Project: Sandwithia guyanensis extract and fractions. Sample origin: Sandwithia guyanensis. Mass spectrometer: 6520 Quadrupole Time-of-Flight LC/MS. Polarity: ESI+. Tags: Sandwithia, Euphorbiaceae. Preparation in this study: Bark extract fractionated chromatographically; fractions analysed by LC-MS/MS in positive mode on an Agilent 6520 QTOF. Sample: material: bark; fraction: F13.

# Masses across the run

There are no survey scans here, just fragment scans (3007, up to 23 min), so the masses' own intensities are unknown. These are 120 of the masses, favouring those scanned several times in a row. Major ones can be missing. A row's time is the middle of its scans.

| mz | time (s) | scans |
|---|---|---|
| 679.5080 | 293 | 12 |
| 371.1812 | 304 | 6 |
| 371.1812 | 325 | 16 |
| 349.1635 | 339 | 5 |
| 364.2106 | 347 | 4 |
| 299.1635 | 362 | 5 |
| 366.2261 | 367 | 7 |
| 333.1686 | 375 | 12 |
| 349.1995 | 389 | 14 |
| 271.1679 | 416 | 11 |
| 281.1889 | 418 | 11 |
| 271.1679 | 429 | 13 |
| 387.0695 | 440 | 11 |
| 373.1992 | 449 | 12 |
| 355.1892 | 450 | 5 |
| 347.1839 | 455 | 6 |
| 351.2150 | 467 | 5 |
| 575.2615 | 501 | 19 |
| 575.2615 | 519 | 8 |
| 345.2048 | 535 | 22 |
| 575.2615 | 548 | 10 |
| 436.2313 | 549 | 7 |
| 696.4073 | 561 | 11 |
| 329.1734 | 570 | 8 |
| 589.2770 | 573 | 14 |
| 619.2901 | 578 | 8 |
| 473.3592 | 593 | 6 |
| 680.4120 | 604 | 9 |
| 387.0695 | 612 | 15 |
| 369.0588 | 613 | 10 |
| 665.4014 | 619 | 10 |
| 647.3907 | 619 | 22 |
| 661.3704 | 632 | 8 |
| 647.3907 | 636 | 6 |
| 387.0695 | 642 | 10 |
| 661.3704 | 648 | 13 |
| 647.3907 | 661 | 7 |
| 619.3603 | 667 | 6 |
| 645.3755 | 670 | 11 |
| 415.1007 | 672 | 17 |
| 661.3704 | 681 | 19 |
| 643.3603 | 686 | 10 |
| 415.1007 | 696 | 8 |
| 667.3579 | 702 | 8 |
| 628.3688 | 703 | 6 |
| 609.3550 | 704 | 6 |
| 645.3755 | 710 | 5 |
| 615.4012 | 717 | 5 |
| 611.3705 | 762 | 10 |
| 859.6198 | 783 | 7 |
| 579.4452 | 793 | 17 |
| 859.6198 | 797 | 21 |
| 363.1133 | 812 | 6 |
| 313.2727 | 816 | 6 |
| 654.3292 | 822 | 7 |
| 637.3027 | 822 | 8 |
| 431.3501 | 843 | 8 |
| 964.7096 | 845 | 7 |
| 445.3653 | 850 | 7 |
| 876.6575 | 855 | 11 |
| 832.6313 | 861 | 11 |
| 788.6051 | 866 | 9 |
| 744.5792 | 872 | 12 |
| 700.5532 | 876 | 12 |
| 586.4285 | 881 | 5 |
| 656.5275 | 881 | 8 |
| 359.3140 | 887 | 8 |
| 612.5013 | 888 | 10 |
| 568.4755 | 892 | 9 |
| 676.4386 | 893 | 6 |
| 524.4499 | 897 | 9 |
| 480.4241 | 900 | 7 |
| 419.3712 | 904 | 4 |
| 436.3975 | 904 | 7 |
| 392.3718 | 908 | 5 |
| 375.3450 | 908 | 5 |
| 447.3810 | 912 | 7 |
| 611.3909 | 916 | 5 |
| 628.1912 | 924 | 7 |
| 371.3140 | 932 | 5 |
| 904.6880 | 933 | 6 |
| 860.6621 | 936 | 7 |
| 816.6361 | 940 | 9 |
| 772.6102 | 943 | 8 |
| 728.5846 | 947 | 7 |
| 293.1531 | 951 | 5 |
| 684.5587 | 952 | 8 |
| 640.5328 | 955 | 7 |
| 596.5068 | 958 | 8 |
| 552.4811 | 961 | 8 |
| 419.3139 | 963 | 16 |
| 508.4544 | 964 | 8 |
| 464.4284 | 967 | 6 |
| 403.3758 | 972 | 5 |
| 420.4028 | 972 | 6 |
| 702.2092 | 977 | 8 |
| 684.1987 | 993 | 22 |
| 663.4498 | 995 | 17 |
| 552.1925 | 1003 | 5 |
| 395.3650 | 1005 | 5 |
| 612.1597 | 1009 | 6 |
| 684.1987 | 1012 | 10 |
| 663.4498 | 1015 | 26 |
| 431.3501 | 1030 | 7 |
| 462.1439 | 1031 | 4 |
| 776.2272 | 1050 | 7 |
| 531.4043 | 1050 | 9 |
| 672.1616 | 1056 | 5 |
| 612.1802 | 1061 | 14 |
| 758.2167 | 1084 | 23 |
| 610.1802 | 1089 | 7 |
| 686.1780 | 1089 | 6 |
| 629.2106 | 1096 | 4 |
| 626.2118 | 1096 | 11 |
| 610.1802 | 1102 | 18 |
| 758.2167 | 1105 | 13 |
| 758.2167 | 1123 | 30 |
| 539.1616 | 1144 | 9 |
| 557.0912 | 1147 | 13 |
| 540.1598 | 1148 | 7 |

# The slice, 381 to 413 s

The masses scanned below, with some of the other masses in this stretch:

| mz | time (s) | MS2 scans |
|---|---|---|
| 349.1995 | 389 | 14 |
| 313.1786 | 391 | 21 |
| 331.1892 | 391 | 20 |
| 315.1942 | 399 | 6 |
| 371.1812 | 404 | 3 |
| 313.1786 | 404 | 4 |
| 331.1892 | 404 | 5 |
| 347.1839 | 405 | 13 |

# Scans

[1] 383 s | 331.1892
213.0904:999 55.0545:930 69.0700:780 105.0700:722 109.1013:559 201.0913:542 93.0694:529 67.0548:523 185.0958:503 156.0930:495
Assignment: C20H27O4+; most likely C20H26O4 as [M+H]+. No structure assigned. (p = 0.83).
Peak assignments:
  55.0545: C4H7+
  67.0548: C5H7+
  69.0700: C5H9+
  93.0694: C7H9+
  105.0700: C8H9+
  109.1013: C8H13+
  156.0930: C12H12+•
  185.0958: C13H13O+ (C7H14O3 lost)
  201.0913: C13H13O2+ (C7H14O2 lost)
  213.0904: C14H13O2+ (C6H14O2 lost)

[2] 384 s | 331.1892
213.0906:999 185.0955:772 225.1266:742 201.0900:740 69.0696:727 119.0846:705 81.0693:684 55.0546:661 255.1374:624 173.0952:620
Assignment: The ion is C20H27O4+. (p = 0.98).
Peak assignments:
  55.0546: C4H7+
  69.0696: C5H9+
  81.0693: C6H9+
  173.0952: C12H13O+ (C8H14O3 lost)
  185.0955: C13H13O+ (C7H14O3 lost)
  213.0906: C14H13O2+ (C6H14O2 lost)
  225.1266: C16H17O+ (C4H10O3 lost)
  255.1374: C17H19O2+ (C3H8O2 lost)

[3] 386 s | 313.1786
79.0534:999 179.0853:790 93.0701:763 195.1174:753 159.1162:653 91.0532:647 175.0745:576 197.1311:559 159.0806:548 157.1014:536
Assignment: The ion is C20H25O3+. (p = 0.94).
Peak assignments:
  79.0534: C6H7+
  93.0701: C7H9+
  157.1014: C12H13+ (C8H12O3 lost)
  159.0806: C11H11O+ (C9H14O2 lost)
  159.1162: C12H15+ (C8H10O3 lost)
  175.0745: C11H11O2+ (C9H14O lost)
  179.0853: C14H11+ (C6H14O3 lost)
  195.1174: C15H15+ (C5H10O3 lost)

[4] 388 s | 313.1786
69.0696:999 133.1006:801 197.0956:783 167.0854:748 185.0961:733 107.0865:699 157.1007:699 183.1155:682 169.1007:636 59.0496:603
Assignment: The ion is C20H25O3+. (p = 0.97).
Peak assignments:
  59.0496: C3H7O+
  69.0696: C5H9+
  107.0865: C8H11+
  133.1006: C10H13+ (C10H12O3 lost)
  157.1007: C12H13+ (C8H12O3 lost)
  167.0854: C13H11+ (C7H14O3 lost)
  169.1007: C13H13+ (C7H12O3 lost)
  185.0961: C13H13O+ (C7H12O2 lost)
  197.0956: C14H13O+ (C6H12O2 lost)

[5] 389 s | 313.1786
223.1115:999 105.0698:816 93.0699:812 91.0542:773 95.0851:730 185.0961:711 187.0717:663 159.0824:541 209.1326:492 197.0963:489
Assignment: The ion is C20H25O3+. (p = 0.93).
Peak assignments:
  91.0542: C7H7+
  93.0699: C7H9+
  95.0851: C7H11+
  105.0698: C8H9+
  185.0961: C13H13O+ (C7H12O2 lost)
  197.0963: C14H13O+ (C6H12O2 lost)
  209.1326: C16H17+ (C4H8O3 lost)
  223.1115: C16H15O+ (C4H10O2 lost)

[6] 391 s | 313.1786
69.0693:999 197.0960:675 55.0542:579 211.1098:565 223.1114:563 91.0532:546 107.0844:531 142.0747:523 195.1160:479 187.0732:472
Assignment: The ion is C20H25O3+.

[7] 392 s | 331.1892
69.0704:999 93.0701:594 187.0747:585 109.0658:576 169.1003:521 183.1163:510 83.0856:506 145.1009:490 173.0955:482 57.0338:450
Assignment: C20H27O4+; most likely C20H26O4 as [M+H]+. No structure assigned. (p = 0.83).
Possible structures for C20H26O4 [M+H]+ (probability):
  Jolkinolide B, CC1=C2C3OC34CCC3C(C)(C)CCCC3(C)C4C3OC23OC1=O: 0.06
  Crinipellin B, C=C1C(=O)C2OC23C1CC12CCC(C(C)C)C1(C)C(=O)C(O)C32C: 0.04
  not listed: 0.90
Peak assignments:
  57.0338: C3H5O+
  69.0704: C5H9+
  83.0856: C6H11+
  93.0701: C7H9+
  109.0658: C7H9O+
  145.1009: C11H13+ (C9H14O4 lost)
  169.1003: C13H13+ (C7H14O4 lost)
  173.0955: C12H13O+ (C8H14O3 lost)
  183.1163: C14H15+ (C6H12O4 lost)
  187.0747: C12H11O2+ (C8H16O2 lost)

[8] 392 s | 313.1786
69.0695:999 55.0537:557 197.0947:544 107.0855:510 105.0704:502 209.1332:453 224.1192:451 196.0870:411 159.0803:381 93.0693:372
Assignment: The ion is C20H25O3+. (p = 0.98).
Possible structures for C20H24O3 [M+H]+ (probability):
  trenbolone acetate, CC(=O)OC1CCC2C3CCC4=CC(=O)CCC4=C3C=CC12C: 0.32
  not listed: 0.68
Peak assignments:
  55.0537: C4H7+
  69.0695: C5H9+
  93.0693: C7H9+
  105.0704: C8H9+
  107.0855: C8H11+
  159.0803: C11H11O+ (C9H14O2 lost)
  209.1332: C16H17+ (C4H8O3 lost)
  224.1192: C16H16O+•

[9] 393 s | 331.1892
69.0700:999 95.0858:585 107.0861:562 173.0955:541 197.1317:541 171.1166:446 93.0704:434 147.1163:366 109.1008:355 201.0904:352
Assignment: The ion is C20H27O4+. (p = 0.99).
Peak assignments:
  69.0700: C5H9+
  93.0704: C7H9+
  95.0858: C7H11+
  107.0861: C8H11+
  109.1008: C8H13+
  147.1163: C11H15+ (C9H12O4 lost)
  171.1166: C13H15+ (C7H12O4 lost)
  173.0955: C12H13O+ (C8H14O3 lost)
  197.1317: C15H17+ (C5H10O4 lost)
  201.0904: C13H13O2+ (C7H14O2 lost)

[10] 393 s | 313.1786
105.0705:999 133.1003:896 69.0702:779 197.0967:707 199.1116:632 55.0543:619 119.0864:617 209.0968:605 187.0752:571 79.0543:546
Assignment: The ion is C20H25O3+. (p = 0.99).
Peak assignments:
  55.0543: C4H7+
  69.0702: C5H9+
  79.0543: C6H7+
  105.0705: C8H9+
  119.0864: C9H11+ (C11H14O3 lost)
  133.1003: C10H13+ (C10H12O3 lost)
  187.0752: C12H11O2+ (C8H14O lost)
  197.0967: C14H13O+ (C6H12O2 lost)
  199.1116: C14H15O+ (C6H10O2 lost)
  209.0968: C15H13O+ (C5H12O2 lost)

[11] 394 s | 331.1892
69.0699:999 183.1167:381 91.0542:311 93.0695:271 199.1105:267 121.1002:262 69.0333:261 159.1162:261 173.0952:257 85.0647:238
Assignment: C20H27O4+; most likely C20H26O4 as [M+H]+. No structure assigned. (p = 0.83).
Peak assignments:
  69.0333: C4H5O+
  69.0699: C5H9+
  85.0647: C5H9O+
  91.0542: C7H7+
  93.0695: C7H9+
  159.1162: C12H15+ (C8H12O4 lost)
  173.0952: C12H13O+ (C8H14O3 lost)
  183.1167: C14H15+ (C6H12O4 lost)

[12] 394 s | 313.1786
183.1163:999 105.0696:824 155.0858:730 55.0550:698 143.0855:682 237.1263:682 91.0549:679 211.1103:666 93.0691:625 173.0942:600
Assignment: The ion is C20H25O3+. (p = 0.99).
Possible structures for C20H24O3 [M+H]+ (probability):
  trenbolone acetate, CC(=O)OC1CCC2C3CCC4=CC(=O)CCC4=C3C=CC12C: 0.20
  not listed: 0.80
Peak assignments:
  55.0550: C4H7+
  91.0549: C7H7+
  93.0691: C7H9+
  105.0696: C8H9+
  143.0855: C11H11+ (C9H14O3 lost)
  155.0858: C12H11+ (C8H14O3 lost)
  183.1163: C14H15+ (C6H10O3 lost)

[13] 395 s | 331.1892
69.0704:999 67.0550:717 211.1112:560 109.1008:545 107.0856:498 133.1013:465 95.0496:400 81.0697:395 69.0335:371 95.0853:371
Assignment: C20H27O4+; most likely C20H26O4 as [M+H]+. No structure assigned. (p = 0.83).
Peak assignments:
  67.0550: C5H7+
  69.0335: C4H5O+
  69.0704: C5H9+
  81.0697: C6H9+
  95.0496: C6H7O+
  95.0853: C7H11+
  107.0856: C8H11+
  109.1008: C8H13+
  133.1013: C10H13+ (C10H14O4 lost)
  211.1112: C15H15O+ (C5H12O3 lost)

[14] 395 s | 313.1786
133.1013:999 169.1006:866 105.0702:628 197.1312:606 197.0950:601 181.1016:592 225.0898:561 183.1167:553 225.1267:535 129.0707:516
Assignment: The ion is C20H25O3+. (p = 0.98).
Peak assignments:
  105.0702: C8H9+
  129.0707: C10H9+ (C10H16O3 lost)
  133.1013: C10H13+ (C10H12O3 lost)
  169.1006: C13H13+ (C7H12O3 lost)
  181.1016: C14H13+ (C6H12O3 lost)
  183.1167: C14H15+ (C6H10O3 lost)
  225.1267: C16H17O+ (C4H8O2 lost)

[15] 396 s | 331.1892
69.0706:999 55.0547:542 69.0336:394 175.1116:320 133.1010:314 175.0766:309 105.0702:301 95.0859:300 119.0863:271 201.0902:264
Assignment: C20H27O4+; most likely C20H26O4 as [M+H]+. No structure assigned. (p = 0.78).
Peak assignments:
  55.0547: C4H7+
  69.0336: C4H5O+
  69.0706: C5H9+
  95.0859: C7H11+
  105.0702: C8H9+
  119.0863: C9H11+
  133.1010: C10H13+ (C10H14O4 lost)
  175.1116: C12H15O+ (C8H12O3 lost)
  201.0902: C13H13O2+ (C7H14O2 lost)

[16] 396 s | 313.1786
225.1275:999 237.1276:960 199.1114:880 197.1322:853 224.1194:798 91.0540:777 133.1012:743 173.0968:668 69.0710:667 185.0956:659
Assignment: C20H25O3+; most likely C20H24O3 as [M+H]+. No structure assigned. (p = 0.83).
Peak assignments:
  91.0540: C7H7+
  133.1012: C10H13+ (C10H12O3 lost)
  173.0968: C12H13O+ (C8H12O2 lost)
  185.0956: C13H13O+ (C7H12O2 lost)
  197.1322: C15H17+ (C5H8O3 lost)
  199.1114: C14H15O+ (C6H10O2 lost)
  224.1194: C16H16O+•
  225.1275: C16H17O+ (C4H8O2 lost)
  237.1276: C17H17O+ (C3H8O2 lost)

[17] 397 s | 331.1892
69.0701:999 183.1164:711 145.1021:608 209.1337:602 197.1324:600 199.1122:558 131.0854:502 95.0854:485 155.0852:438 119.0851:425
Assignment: C20H27O4+; most likely C20H26O4 as [M+H]+. No structure assigned. (p = 0.71).
Peak assignments:
  69.0701: C5H9+
  95.0854: C7H11+
  119.0851: C9H11+
  131.0854: C10H11+
  145.1021: C11H13+ (C9H14O4 lost)
  155.0852: C12H11+ (C8H16O4 lost)
  183.1164: C14H15+ (C6H12O4 lost)
  197.1324: C15H17+ (C5H10O4 lost)
  199.1122: C14H15O+ (C6H12O3 lost)

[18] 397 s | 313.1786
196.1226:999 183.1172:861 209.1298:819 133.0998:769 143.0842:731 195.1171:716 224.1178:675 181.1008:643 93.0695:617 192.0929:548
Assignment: The ion is C20H25O3+.

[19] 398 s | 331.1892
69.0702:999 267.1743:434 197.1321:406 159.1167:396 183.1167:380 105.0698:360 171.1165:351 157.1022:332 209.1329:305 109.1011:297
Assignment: The ion is C20H27O4+. (p = 1.00).
Peak assignments:
  69.0702: C5H9+
  105.0698: C8H9+
  109.1011: C8H13+
  157.1022: C12H13+ (C8H14O4 lost)
  159.1167: C12H15+ (C8H12O4 lost)
  171.1165: C13H15+ (C7H12O4 lost)
  183.1167: C14H15+ (C6H12O4 lost)
  197.1321: C15H17+ (C5H10O4 lost)
  209.1329: C16H17+ (C4H10O4 lost)
  267.1743: C19H23O+ (CH2O2 + H2O lost)

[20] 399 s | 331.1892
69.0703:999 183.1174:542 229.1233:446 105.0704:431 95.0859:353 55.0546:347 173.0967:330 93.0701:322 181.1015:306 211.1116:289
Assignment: C20H27O4+; most likely C20H26O4 as [M+H]+. No structure assigned. (p = 0.78).
Peak assignments:
  55.0546: C4H7+
  69.0703: C5H9+
  93.0701: C7H9+
  95.0859: C7H11+
  105.0704: C8H9+
  173.0967: C12H13O+ (C8H14O3 lost)
  181.1015: C14H13+ (C6H14O4 lost)
  183.1174: C14H15+ (C6H12O4 lost)
  211.1116: C15H15O+ (C5H12O3 lost)
  229.1233: C15H17O2+ (C5H10O2 lost)

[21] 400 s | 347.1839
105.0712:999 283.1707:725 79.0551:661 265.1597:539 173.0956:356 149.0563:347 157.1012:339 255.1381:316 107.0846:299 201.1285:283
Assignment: The ion is C20H27O5+. (p = 0.95).
Peak assignments:
  79.0551: C6H7+
  157.1012: C12H13+ (C8H14O5 lost)
  173.0956: C12H13O+ (C8H14O4 lost)
  201.1285: C14H17O+ (C6H10O4 lost)
  255.1381: C17H19O2+ (C3H8O3 lost)
  265.1597: C19H21O+
  283.1707: C19H23O2+ (CH2O2 + H2O lost)

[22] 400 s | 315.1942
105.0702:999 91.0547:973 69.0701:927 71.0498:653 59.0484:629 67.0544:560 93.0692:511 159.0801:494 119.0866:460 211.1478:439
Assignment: C20H27O3+; most likely C20H26O3 as [M+H]+. No structure assigned. (p = 0.84).
Possible structures (probability):
  4-Oxoretinoic acid, CC(C=CC1=C(C)C(=O)CCC1(C)C)=CC=CC(C)=CC(=O)O as [M+H]+: 0.16
  xeniolide A, C=C1CC(O)C=C(C)CCC2C(=CC=CC(C)(C)O)C(=O)OCC12 as [M+H-H2O]+: 0.05
  C=C1CC=CC(C)(O)CCC2C(=CC=CC(C)(C)O)C(=O)OCC12 as [M+H-H2O]+: 0.04
  not listed: 0.75
Peak assignments:
  59.0484: C3H7O+
  67.0544: C5H7+
  69.0701: C5H9+
  71.0498: C4H7O+
  91.0547: C7H7+
  93.0692: C7H9+
  105.0702: C8H9+
  159.0801: C11H11O+ (C9H16O2 lost)
  211.1478: C16H19+ (C4H8O3 lost)

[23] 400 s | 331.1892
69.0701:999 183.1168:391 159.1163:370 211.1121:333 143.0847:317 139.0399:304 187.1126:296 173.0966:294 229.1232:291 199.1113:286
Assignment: C20H27O4+; most likely C20H26O4 as [M+H]+. No structure assigned. (p = 0.83).
Peak assignments:
  69.0701: C5H9+
  139.0399: C7H7O3+ (C13H20O lost)
  143.0847: C11H11+ (C9H16O4 lost)
  159.1163: C12H15+ (C8H12O4 lost)
  173.0966: C12H13O+ (C8H14O3 lost)
  183.1168: C14H15+ (C6H12O4 lost)
  187.1126: C13H15O+ (C7H12O3 lost)
  199.1113: C14H15O+ (C6H12O3 lost)
  211.1121: C15H15O+ (C5H12O3 lost)
  229.1232: C15H17O2+ (C5H10O2 lost)

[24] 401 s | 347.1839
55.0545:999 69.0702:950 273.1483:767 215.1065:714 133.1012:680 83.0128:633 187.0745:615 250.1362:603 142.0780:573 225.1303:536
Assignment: C20H27O5+; most likely C20H26O5 as [M+H]+. No structure assigned. (p = 0.71).
Peak assignments:
  55.0545: C4H7+
  69.0702: C5H9+
  83.0128: C4H3O2+
  133.1012: C10H13+
  142.0780: C11H10+•
  187.0745: C12H11O2+ (C8H16O3 lost)
  215.1065: C14H15O2+ (C6H12O3 lost)
  250.1362: C18H18O+•
  273.1483: C17H21O3+ (C3H6O2 lost)

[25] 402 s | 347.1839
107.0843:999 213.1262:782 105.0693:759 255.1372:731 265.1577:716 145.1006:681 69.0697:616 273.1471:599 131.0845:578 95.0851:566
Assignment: The ion is C20H27O5+.

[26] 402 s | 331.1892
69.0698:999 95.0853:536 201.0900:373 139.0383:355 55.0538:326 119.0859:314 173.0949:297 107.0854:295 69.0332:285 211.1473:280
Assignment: C20H27O4+; most likely C20H26O4 as [M+H]+. No structure assigned. (p = 0.83).
Peak assignments:
  55.0538: C4H7+
  69.0332: C4H5O+
  69.0698: C5H9+
  95.0853: C7H11+
  107.0854: C8H11+
  119.0859: C9H11+
  139.0383: C7H7O3+ (C13H20O lost)
  211.1473: C16H19+ (C4H8O4 lost)

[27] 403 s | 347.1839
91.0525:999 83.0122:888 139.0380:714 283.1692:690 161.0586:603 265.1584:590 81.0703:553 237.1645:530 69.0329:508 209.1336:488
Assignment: The ion is C20H27O5+. (p = 0.94).
Peak assignments:
  69.0329: C4H5O+
  81.0703: C6H9+
  83.0122: C4H3O2+
  237.1645: C18H21+ (C2H6O5 lost)
  265.1584: C19H21O+
  283.1692: C19H23O2+ (CH2O2 + H2O lost)

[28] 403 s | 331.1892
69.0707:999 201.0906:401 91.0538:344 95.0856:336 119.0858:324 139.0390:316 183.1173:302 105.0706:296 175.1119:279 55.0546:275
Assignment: C20H27O4+; most likely C20H26O4 as [M+H]+. No structure assigned. (p = 0.83).
Peak assignments:
  55.0546: C4H7+
  69.0707: C5H9+
  91.0538: C7H7+
  95.0856: C7H11+
  105.0706: C8H9+
  119.0858: C9H11+
  139.0390: C7H7O3+ (C13H20O lost)
  175.1119: C12H15O+ (C8H12O3 lost)
  183.1173: C14H15+ (C6H12O4 lost)
  201.0906: C13H13O2+ (C7H14O2 lost)

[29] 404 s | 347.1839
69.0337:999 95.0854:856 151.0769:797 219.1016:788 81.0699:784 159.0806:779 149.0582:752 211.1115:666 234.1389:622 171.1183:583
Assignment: The ion is C20H27O5+. (p = 0.98).
Peak assignments:
  69.0337: C4H5O+
  81.0699: C6H9+
  95.0854: C7H11+
  159.0806: C11H11O+ (C9H16O4 lost)
  211.1115: C15H15O+ (C5H12O4 lost)
  219.1016: C13H15O3+ (C7H12O2 lost)

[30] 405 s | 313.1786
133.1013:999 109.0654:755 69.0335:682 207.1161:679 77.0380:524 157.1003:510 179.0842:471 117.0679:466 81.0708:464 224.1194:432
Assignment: The ion is C20H25O3+. (p = 0.98).
Peak assignments:
  69.0335: C4H5O+
  77.0380: C6H5+
  81.0708: C6H9+
  109.0654: C7H9O+
  133.1013: C10H13+ (C10H12O3 lost)
  157.1003: C12H13+ (C8H12O3 lost)
  207.1161: C16H15+ (C4H10O3 lost)
  224.1194: C16H16O+•

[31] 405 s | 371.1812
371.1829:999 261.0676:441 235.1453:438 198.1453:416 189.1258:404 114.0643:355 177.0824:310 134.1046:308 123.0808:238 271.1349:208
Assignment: Best ion formula, uncertain: C20H28NaO5+.

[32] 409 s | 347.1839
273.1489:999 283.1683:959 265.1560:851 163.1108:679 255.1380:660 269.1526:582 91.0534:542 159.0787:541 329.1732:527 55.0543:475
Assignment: The ion is C20H27O5+.

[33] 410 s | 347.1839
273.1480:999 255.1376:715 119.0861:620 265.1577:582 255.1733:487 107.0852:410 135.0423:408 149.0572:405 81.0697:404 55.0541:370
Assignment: The ion is C20H27O5+. (p = 0.99).
Peak assignments:
  55.0541: C4H7+
  81.0697: C6H9+
  107.0852: C8H11+
  119.0861: C9H11+
  255.1376: C17H19O2+ (C3H8O3 lost)
  255.1733: C18H23O+ (C2H4O4 lost)
  265.1577: C19H21O+
  273.1480: C17H21O3+ (C3H6O2 lost)

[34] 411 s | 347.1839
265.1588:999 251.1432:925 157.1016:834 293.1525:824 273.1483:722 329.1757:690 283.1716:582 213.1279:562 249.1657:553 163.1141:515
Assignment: C20H27O5+; most likely C20H26O5 as [M+H]+. No structure assigned. (p = 0.74).
Possible structures for C20H26O5 [M+H]+ (probability):
  19-Noraldosterone, O=CC12CC(O)C3C4CCC(=O)C=C4CCC3C1CCC2C(=O)CO: 0.13
  C=C(C)C1C(=O)CC(C)C2(O)C1C=C(CO)CC1(O)C(=O)C(C)=CC12: 0.06
  not listed: 0.81
Peak assignments:
  157.1016: C12H13+ (C8H14O5 lost)
  213.1279: C15H17O+ (C5H10O4 lost)
  251.1432: C18H19O+
  265.1588: C19H21O+
  273.1483: C17H21O3+ (C3H6O2 lost)
  293.1525: C20H21O2+ (3 H2O lost)
  329.1757: C20H25O4+ (H2O lost)

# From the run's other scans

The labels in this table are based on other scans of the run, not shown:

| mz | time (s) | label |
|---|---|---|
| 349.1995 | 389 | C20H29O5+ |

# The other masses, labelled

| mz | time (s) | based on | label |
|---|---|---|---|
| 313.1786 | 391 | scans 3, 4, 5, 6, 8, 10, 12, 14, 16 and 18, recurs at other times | probably C20H24O3 [M+H]+ (perhaps background, or a peak's tail) |
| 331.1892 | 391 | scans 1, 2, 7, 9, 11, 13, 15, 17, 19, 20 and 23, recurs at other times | probably C20H26O4 [M+H]+ (perhaps background, or a peak's tail) |
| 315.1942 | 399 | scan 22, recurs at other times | probably C20H26O3 [M+H]+ (perhaps background, or a peak's tail) |
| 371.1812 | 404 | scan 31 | tentatively C20H28NaO5+ |
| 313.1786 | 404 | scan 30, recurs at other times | C20H25O3+ (perhaps background, or a peak's tail) |
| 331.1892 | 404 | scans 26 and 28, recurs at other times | probably C20H26O4 [M+H]+ (perhaps background, or a peak's tail) |
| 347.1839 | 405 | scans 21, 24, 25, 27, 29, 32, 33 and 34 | probably C20H26O5 [M+H]+ |